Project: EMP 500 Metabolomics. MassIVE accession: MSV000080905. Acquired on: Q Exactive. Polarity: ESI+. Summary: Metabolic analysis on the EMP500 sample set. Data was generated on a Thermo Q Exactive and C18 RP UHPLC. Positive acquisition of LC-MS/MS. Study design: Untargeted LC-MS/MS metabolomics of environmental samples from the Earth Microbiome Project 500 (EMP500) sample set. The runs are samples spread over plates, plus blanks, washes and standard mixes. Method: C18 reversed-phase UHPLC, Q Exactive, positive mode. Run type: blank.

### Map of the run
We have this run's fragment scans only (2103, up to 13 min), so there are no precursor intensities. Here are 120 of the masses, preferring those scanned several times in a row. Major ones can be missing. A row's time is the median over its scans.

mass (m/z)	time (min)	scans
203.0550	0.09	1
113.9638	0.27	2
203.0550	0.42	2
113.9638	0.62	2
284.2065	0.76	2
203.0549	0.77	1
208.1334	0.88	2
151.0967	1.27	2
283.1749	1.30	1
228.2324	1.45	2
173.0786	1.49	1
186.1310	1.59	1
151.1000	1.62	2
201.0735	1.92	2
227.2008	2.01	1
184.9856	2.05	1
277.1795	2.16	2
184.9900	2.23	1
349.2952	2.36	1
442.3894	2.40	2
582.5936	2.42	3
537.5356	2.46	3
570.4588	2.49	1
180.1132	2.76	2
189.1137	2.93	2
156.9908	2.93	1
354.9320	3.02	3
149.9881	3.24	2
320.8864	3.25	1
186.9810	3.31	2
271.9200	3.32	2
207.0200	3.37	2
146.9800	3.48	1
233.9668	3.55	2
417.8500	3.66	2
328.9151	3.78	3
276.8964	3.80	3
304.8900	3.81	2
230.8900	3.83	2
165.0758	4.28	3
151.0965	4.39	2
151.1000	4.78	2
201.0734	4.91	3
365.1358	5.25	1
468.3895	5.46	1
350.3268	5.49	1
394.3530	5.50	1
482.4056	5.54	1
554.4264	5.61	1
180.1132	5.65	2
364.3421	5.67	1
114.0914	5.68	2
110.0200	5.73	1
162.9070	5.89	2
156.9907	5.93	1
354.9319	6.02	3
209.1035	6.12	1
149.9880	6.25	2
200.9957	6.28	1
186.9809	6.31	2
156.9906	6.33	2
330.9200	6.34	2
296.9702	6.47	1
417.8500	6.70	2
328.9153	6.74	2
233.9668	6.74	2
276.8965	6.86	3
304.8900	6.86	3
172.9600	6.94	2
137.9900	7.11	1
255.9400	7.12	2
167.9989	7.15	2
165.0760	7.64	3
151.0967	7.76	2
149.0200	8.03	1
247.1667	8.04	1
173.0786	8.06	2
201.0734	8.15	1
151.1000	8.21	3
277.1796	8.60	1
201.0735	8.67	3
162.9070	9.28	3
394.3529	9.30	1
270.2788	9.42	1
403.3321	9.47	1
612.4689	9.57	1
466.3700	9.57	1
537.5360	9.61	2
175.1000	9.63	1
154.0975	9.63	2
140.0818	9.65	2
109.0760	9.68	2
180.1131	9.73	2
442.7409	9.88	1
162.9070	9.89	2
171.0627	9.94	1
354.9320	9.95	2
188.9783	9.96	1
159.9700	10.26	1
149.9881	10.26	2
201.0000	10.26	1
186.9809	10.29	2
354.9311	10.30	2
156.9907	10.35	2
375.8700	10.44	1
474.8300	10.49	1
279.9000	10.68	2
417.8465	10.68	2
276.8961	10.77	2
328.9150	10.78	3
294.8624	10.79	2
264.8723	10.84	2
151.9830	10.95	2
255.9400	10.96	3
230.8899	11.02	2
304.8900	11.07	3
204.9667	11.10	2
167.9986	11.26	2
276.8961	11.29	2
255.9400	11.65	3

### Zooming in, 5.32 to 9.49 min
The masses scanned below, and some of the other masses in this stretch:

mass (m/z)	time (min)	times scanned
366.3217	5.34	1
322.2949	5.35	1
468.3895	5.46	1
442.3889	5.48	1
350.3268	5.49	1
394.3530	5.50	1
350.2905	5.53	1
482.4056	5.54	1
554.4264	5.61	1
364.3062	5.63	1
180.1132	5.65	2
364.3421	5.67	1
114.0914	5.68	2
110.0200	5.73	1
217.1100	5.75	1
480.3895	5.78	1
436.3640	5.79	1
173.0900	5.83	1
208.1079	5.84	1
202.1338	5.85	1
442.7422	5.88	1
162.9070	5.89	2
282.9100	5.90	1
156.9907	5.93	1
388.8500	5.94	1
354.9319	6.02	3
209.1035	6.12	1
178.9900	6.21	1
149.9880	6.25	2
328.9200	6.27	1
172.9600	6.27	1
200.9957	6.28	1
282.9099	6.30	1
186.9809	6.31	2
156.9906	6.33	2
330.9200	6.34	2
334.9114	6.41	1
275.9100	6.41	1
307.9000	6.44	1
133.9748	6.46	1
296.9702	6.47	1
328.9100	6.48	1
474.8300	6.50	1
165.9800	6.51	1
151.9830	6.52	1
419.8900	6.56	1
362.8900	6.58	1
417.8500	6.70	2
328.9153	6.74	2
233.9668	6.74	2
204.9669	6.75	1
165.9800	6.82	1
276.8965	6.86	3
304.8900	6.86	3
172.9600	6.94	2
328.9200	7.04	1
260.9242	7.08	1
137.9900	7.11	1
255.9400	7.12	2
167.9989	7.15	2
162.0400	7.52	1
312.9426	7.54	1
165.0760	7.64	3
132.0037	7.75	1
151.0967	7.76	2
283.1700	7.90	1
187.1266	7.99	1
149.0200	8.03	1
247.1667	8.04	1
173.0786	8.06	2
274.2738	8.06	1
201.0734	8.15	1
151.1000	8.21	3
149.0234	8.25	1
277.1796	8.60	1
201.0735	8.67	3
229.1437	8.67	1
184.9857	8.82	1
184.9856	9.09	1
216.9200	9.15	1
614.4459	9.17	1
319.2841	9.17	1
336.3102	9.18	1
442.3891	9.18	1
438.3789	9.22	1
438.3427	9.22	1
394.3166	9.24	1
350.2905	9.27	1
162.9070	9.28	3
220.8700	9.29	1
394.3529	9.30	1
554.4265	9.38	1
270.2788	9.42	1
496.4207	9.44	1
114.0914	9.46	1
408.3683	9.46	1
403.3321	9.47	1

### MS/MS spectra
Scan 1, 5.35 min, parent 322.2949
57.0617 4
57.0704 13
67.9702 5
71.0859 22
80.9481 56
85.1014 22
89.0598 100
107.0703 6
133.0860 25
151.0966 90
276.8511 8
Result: C17H40NO4+; most likely C17H36O4 as [M+NH4]+. No structure assigned. Confidence 0.93.
Fragment ions:
  57.0704: C4H9+
  71.0859: C5H11+
  85.1014: C6H13+
  107.0703: C4H11O3+
  151.0966: C6H15O4+

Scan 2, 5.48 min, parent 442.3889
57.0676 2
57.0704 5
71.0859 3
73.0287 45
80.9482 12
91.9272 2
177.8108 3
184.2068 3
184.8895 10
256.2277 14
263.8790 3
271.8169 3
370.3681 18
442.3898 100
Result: Composition C26H52NO4+; not identified further. Confidence 0.90.
Fragment ions:
  57.0704: C4H9+
  71.0859: C5H11+
  73.0287: C3H5O2+
  184.2068: C12H26N+
  256.2277: C15H30NO2+
  370.3681: C23H48NO2+
  442.3898: precursor

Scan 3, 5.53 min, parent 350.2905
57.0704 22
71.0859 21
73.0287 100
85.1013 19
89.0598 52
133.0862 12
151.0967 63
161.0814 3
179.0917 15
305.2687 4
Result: C18H40NO5+; most likely C18H36O5 as [M+NH4]+. No structure assigned. Confidence 0.86.
Structure candidates for C18H36O5 [M+NH4]+, most likely first:
  CCCCCCCCCCCOCCOCCOCCOC=O (in silico) (19%)
  something else (81%)
Fragment ions:
  57.0704: C4H9+
  71.0859: C5H11+
  73.0287: C3H5O2+
  85.1013: C6H13+
  151.0967: C6H15O4+
  179.0917: C7H15O5+
  305.2687: C17H37O4+

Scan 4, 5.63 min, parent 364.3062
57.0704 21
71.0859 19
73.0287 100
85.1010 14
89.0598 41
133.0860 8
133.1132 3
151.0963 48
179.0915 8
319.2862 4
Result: Composition C19H42NO5+; not identified further. Confidence 0.99. Likely class: Carboxylic acids and derivatives.
Fragment ions:
  57.0704: C4H9+
  71.0859: C5H11+
  73.0287: C3H5O2+
  85.1010: C6H13+
  151.0963: C6H15O4+
  179.0915: C7H15O5+

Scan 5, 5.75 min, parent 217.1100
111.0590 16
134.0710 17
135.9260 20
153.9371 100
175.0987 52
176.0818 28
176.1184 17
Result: Losses from the precursor: C2H2O to 175.0987. No formula scored well. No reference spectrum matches.

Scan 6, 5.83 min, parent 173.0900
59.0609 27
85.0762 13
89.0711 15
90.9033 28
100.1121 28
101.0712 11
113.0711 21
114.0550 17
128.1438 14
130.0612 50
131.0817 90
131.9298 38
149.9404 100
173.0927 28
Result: C7H13N2O3+; most likely C7H12N2O3 as [M+H]+. No structure assigned.

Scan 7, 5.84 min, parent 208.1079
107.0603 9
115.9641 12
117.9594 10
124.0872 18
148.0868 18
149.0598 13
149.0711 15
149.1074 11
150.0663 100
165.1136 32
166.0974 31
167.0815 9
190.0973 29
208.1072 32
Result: Composition C10H14N3O2+; not identified further. Confidence 0.99.
Fragment ions:
  107.0603: C6H7N2+
  124.0872: C6H10N3+
  148.0868: C8H10N3+
  149.0598: C9H9O2+
  149.0711: C8H9N2O+
  149.1074: C9H13N2+
  150.0663: C7H8N3O+
  166.0974: C8H12N3O+
  167.0815: C8H11N2O2+
  190.0973: C10H12N3O+
  208.1072: precursor

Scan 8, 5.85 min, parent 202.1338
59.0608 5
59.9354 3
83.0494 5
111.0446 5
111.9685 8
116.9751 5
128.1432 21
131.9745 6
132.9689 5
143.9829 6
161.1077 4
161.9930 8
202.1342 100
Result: Tentative composition C12H16N3+. The call may need more than this one scan.

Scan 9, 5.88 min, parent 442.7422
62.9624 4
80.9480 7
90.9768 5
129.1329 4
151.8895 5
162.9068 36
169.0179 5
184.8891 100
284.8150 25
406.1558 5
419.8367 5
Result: Reads as inorganic or metal-containing ion. Confidence 0.80.

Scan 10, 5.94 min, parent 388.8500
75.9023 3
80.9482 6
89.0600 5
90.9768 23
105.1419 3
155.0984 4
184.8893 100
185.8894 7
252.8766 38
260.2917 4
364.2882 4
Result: Reads as inorganic or metal-containing ion. Confidence 0.80.

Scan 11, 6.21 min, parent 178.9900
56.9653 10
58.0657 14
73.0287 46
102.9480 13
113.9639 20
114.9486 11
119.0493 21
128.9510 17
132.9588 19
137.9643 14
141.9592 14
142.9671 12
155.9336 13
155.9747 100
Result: Likely iron adduct ion: FeC6H7N2O+. Confidence 0.97.

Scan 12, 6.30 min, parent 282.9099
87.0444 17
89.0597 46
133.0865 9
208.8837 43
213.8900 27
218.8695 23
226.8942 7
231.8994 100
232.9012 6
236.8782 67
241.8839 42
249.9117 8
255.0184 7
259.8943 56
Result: Reads as inorganic or metal-containing ion. Confidence 0.80.

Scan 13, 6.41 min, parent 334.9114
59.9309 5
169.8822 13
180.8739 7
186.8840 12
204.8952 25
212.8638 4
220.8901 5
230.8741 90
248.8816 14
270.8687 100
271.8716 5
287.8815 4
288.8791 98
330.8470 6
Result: Reads as inorganic or metal-containing ion. Confidence 0.80.

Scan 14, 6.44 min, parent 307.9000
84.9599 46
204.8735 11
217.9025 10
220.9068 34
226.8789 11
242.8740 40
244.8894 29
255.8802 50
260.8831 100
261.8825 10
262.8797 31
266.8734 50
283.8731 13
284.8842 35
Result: Reads as inorganic or metal-containing ion. Confidence 0.80.

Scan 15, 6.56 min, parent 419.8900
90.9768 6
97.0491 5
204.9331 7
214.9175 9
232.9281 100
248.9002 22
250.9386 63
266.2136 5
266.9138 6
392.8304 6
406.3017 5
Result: Reads as inorganic or metal-containing ion. Confidence 0.80.

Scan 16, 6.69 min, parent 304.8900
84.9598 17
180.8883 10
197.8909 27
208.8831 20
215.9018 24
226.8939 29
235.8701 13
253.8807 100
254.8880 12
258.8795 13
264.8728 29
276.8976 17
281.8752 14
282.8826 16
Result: Reads as inorganic or metal-containing ion. Confidence 0.80.

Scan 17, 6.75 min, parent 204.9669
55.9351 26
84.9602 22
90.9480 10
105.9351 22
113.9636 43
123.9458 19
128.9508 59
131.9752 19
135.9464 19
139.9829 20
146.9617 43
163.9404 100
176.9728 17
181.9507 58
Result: Reads as inorganic or metal-containing ion. Confidence 0.80.

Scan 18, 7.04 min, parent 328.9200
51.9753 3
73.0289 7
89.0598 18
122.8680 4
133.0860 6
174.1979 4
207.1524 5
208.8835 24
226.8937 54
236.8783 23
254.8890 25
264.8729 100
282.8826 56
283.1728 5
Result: Reads as inorganic or metal-containing ion. Confidence 0.80.

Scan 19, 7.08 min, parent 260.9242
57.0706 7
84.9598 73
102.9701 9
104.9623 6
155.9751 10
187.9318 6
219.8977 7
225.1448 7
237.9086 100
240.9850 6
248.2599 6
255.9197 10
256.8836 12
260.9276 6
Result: Reads as inorganic or metal-containing ion. Confidence 0.80.

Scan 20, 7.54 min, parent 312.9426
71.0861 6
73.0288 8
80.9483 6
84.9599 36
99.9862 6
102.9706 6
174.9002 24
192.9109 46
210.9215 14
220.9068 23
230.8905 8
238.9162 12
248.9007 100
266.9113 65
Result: Reads as inorganic or metal-containing ion. Confidence 0.80.

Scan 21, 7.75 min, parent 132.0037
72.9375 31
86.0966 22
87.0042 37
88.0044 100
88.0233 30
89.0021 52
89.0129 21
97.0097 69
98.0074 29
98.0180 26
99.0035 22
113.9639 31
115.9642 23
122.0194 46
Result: No formula scored well. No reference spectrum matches.

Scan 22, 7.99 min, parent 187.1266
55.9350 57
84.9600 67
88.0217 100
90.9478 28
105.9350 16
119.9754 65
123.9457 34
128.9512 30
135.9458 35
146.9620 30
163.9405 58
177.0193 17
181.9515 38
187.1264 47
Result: Tentative composition C9H19N2S+. The call may need more than this one scan. Some main peaks are unassigned, so the spectrum may be mixed.

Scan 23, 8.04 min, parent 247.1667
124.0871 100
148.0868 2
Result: Composition C12H19N6+; not identified further. Confidence 0.97.
Fragment ions:
  124.0871: C6H10N3+

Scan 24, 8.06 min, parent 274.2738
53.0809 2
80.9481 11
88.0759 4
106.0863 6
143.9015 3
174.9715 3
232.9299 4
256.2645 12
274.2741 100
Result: Composition C16H36NO2+; not identified further.

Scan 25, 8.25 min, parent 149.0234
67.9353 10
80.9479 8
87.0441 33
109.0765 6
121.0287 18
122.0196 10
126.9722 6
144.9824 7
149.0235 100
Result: Composition C8H5O3+; not identified further. A better scan would help confirm this.

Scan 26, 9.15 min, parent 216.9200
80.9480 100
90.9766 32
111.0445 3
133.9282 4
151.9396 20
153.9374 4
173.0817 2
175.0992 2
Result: Reads as inorganic or metal-containing ion. Confidence 0.80.

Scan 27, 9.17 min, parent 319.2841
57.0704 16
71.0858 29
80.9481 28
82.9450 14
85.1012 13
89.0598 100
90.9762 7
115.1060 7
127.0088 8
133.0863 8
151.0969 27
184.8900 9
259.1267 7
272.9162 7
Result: C18H39O4+; most likely C18H38O4 as [M+H]+. No structure assigned. Confidence 0.94.
Fragment ions:
  57.0704: C4H9+
  71.0858: C5H11+
  85.1012: C6H13+
  151.0969: C6H15O4+

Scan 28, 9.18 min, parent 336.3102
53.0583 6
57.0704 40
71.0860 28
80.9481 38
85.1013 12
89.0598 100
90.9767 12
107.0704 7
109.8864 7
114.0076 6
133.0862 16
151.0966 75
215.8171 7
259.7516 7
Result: Elutes with scan 27, and together they fit one molecule, C18H38O4, as [M+H]+ there and [M+NH4]+ here. Triethylene Glycol Monododecyl Ether, CCCCCCCCCCCCOCCOCCOCCO or a close isomer (C18H38O4, [M+NH4]+). Confidence 0.94.
Structure candidates for C18H38O4 [M+NH4]+, most likely first:
  Triethylene Glycol Monododecyl Ether, CCCCCCCCCCCCOCCOCCOCCO (38%)
  2-[2-[2-(10-methylundecoxy)ethoxy]ethoxy]ethanol, CC(C)CCCCCCCCCOCCOCCOCCO (3%)
  something else (59%)
Fragment ions:
  57.0704: C4H9+
  71.0860: C5H11+
  85.1013: C6H13+
  107.0704: C4H11O3+
  151.0966: C6H15O4+

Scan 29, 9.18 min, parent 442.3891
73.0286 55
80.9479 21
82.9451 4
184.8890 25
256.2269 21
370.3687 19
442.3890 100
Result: Tentative composition C26H52NO4+. Confidence 0.60.
Fragment ions:
  73.0286: C3H5O2+
  256.2269: C15H30NO2+
  370.3687: C23H48NO2+
  442.3890: precursor

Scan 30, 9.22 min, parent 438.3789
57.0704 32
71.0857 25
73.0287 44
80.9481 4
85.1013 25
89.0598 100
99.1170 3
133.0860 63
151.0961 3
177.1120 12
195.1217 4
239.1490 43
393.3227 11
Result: [M+NH4]+ of C23H48O6; a weak lead is 2-[2-[2-[2-(2-tridecoxyethoxy)ethoxy]ethoxy]ethoxy]ethanol, CCCCCCCCCCCCCOCCOCCOCCOCCOCCO or something close to it. Confidence 0.52.
Structure candidates for C23H48O6 [M+NH4]+, most likely first:
  2-[2-[2-[2-(2-tridecoxyethoxy)ethoxy]ethoxy]ethoxy]ethanol, CCCCCCCCCCCCCOCCOCCOCCOCCOCCO (25%)
  something else (75%)
Fragment ions:
  57.0704: C4H9+
  71.0857: C5H11+
  73.0287: C3H5O2+
  85.1013: C6H13+
  239.1490: C10H23O6+
  393.3227: C21H45O6+

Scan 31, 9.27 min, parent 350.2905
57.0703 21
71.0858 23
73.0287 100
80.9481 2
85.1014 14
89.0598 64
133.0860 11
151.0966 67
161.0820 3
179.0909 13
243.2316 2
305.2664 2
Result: C18H40NO5+; most likely C18H36O5 as [M+NH4]+. No structure assigned. Confidence 0.86.
Structure candidates for C18H36O5 [M+NH4]+, most likely first:
  CCCCCCCCCCCOCCOCCOCCOC=O (in silico) (19%)
  something else (81%)
Fragment ions:
  57.0703: C4H9+
  71.0858: C5H11+
  73.0287: C3H5O2+
  85.1014: C6H13+
  151.0966: C6H15O4+
  179.0909: C7H15O5+

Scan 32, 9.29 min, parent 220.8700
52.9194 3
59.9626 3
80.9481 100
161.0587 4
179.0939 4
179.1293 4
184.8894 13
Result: Reads as inorganic or metal-containing ion. Confidence 0.80.

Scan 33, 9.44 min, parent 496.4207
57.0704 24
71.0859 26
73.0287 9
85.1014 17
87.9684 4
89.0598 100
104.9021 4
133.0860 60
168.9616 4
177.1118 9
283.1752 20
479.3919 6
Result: [M+NH4]+ of C26H54O7; a weak lead is 3,6,9,12,15,18-Hexaoxadotriacontan-1-ol, CCCCCCCCCCCCCCOCCOCCOCCOCCOCCOCCO or something close to it. Confidence 0.53.
Structure candidates for C26H54O7 [M+NH4]+, most likely first:
  3,6,9,12,15,18-Hexaoxadotriacontan-1-ol, CCCCCCCCCCCCCCOCCOCCOCCOCCOCCOCCO (35%)
  something else (65%)
Fragment ions:
  57.0704: C4H9+
  71.0859: C5H11+
  73.0287: C3H5O2+
  85.1014: C6H13+
  283.1752: C12H27O7+

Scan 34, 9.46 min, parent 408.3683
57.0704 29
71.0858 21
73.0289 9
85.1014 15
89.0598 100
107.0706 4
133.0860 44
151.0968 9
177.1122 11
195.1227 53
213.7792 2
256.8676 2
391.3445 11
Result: [M+NH4]+ of C22H46O5; a weak lead is 2-[2-[2-(2-tetradecoxyethoxy)ethoxy]ethoxy]ethanol, CCCCCCCCCCCCCCOCCOCCOCCOCCO or something close to it. Confidence 0.62.
Fragment ions:
  57.0704: C4H9+
  71.0858: C5H11+
  73.0289: C3H5O2+
  85.1014: C6H13+
  151.0968: C6H15O4+
  195.1227: C8H19O5+

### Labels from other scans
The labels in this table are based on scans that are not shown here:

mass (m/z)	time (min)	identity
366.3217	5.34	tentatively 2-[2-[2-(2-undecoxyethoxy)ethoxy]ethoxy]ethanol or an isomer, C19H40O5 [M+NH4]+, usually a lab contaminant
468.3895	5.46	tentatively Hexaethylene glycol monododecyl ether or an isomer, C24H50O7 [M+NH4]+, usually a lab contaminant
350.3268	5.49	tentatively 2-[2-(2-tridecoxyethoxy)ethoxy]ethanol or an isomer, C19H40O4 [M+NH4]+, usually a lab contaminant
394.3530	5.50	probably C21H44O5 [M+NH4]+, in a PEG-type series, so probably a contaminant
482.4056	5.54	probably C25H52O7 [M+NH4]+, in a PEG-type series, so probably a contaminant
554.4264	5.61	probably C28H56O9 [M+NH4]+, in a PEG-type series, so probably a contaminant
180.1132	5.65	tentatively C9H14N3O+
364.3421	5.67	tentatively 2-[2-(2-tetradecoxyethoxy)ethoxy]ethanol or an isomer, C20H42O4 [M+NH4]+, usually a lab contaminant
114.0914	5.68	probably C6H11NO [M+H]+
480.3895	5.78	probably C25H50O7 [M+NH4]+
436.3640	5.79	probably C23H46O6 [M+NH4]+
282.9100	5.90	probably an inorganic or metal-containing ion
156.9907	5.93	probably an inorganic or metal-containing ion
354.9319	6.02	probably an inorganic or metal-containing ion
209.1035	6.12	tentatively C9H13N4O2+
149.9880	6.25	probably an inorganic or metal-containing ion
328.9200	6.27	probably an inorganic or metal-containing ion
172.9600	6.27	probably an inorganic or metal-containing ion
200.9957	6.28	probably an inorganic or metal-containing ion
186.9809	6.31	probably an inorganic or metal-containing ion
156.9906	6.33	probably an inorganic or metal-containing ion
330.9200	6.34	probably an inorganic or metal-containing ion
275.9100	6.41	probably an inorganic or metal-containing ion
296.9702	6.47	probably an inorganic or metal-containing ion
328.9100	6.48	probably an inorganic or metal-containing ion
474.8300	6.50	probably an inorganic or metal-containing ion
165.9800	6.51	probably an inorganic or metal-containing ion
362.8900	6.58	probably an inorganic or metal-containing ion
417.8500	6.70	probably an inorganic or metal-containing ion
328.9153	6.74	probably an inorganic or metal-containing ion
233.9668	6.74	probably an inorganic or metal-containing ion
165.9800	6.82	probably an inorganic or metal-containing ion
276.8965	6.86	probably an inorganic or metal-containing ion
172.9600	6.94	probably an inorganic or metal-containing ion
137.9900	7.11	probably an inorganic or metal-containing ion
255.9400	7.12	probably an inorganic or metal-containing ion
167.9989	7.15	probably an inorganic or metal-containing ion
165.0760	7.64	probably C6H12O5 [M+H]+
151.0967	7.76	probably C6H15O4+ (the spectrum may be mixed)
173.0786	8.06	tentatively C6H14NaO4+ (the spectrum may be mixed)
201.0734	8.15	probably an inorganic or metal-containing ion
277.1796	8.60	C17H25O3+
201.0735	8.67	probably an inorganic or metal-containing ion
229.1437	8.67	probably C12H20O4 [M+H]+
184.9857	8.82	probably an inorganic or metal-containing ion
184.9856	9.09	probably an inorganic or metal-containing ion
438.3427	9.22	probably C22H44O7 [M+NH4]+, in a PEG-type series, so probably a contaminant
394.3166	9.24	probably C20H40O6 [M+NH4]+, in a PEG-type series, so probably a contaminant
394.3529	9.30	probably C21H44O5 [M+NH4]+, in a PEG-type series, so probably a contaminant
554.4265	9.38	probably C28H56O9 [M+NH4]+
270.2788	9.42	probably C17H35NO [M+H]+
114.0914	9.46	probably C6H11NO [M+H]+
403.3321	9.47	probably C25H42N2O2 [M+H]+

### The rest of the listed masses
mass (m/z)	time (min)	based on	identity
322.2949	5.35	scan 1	probably C17H36O4 [M+NH4]+, in a PEG-type series, so probably a contaminant
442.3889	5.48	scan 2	C26H52NO4+
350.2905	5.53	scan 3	probably C18H36O5 [M+NH4]+, in a PEG-type series, so probably a contaminant
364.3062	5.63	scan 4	C19H42NO5+
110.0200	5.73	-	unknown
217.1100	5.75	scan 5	unknown
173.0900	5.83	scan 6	probably C7H12N2O3 [M+H]+
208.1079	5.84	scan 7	C10H14N3O2+
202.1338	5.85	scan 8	tentatively C12H16N3+
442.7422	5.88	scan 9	probably an inorganic or metal-containing ion
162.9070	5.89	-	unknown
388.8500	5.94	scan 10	probably an inorganic or metal-containing ion
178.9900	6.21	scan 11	probably an iron adduct ion
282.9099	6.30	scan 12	probably an inorganic or metal-containing ion
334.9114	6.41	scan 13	probably an inorganic or metal-containing ion
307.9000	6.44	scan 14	probably an inorganic or metal-containing ion
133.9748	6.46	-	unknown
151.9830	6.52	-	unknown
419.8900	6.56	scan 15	probably an inorganic or metal-containing ion
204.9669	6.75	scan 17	probably an inorganic or metal-containing ion
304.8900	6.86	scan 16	probably an inorganic or metal-containing ion
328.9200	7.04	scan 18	probably an inorganic or metal-containing ion
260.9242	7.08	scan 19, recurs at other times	probably an inorganic or metal-containing ion (perhaps background, or a peak's tail)
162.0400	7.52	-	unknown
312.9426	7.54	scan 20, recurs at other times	probably an inorganic or metal-containing ion (perhaps background, or a peak's tail)
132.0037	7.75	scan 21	unknown
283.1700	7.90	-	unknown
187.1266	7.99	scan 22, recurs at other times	tentatively C9H19N2S+ (the spectrum may be mixed) (perhaps background, or a peak's tail)
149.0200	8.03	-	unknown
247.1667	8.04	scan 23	C12H19N6+
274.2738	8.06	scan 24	probably C16H36NO2+
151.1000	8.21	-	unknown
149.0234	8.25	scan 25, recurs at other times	probably C8H5O3+ (perhaps background, or a peak's tail)
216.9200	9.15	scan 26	probably an inorganic or metal-containing ion
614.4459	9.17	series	likely a PEG-type polymer or detergent, in a series with steps of C2H4O
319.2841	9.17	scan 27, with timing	probably [M+H]+ of the molecule that gives 336.3102 (Triethylene Glycol Monododecyl Ether or an isomer), usually a lab contaminant
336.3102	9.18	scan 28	Triethylene Glycol Monododecyl Ether or an isomer, C18H38O4 [M+NH4]+, usually a lab contaminant
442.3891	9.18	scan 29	tentatively C26H52NO4+
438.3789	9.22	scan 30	tentatively 2-[2-[2-[2-(2-tridecoxyethoxy)ethoxy]ethoxy]ethoxy]ethanol or an isomer, C23H48O6 [M+NH4]+, usually a lab contaminant
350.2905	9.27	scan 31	probably C18H36O5 [M+NH4]+, in a PEG-type series, so probably a contaminant
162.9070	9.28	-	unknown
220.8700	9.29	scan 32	probably an inorganic or metal-containing ion
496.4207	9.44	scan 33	tentatively 3,6,9,12,15,18-Hexaoxadotriacontan-1-ol or an isomer, C26H54O7 [M+NH4]+, usually a lab contaminant
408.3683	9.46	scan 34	tentatively 2-[2-[2-(2-tetradecoxyethoxy)ethoxy]ethoxy]ethanol or an isomer, C22H46O5 [M+NH4]+, usually a lab contaminant

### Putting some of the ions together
- At 9.18 min, 2 masses probably come from one molecule, Triethylene Glycol Monododecyl Ether or an isomer (C18H38O4), usually a lab contaminant: 336.3102 [M+NH4]+ and 319.2841 [M+H]+.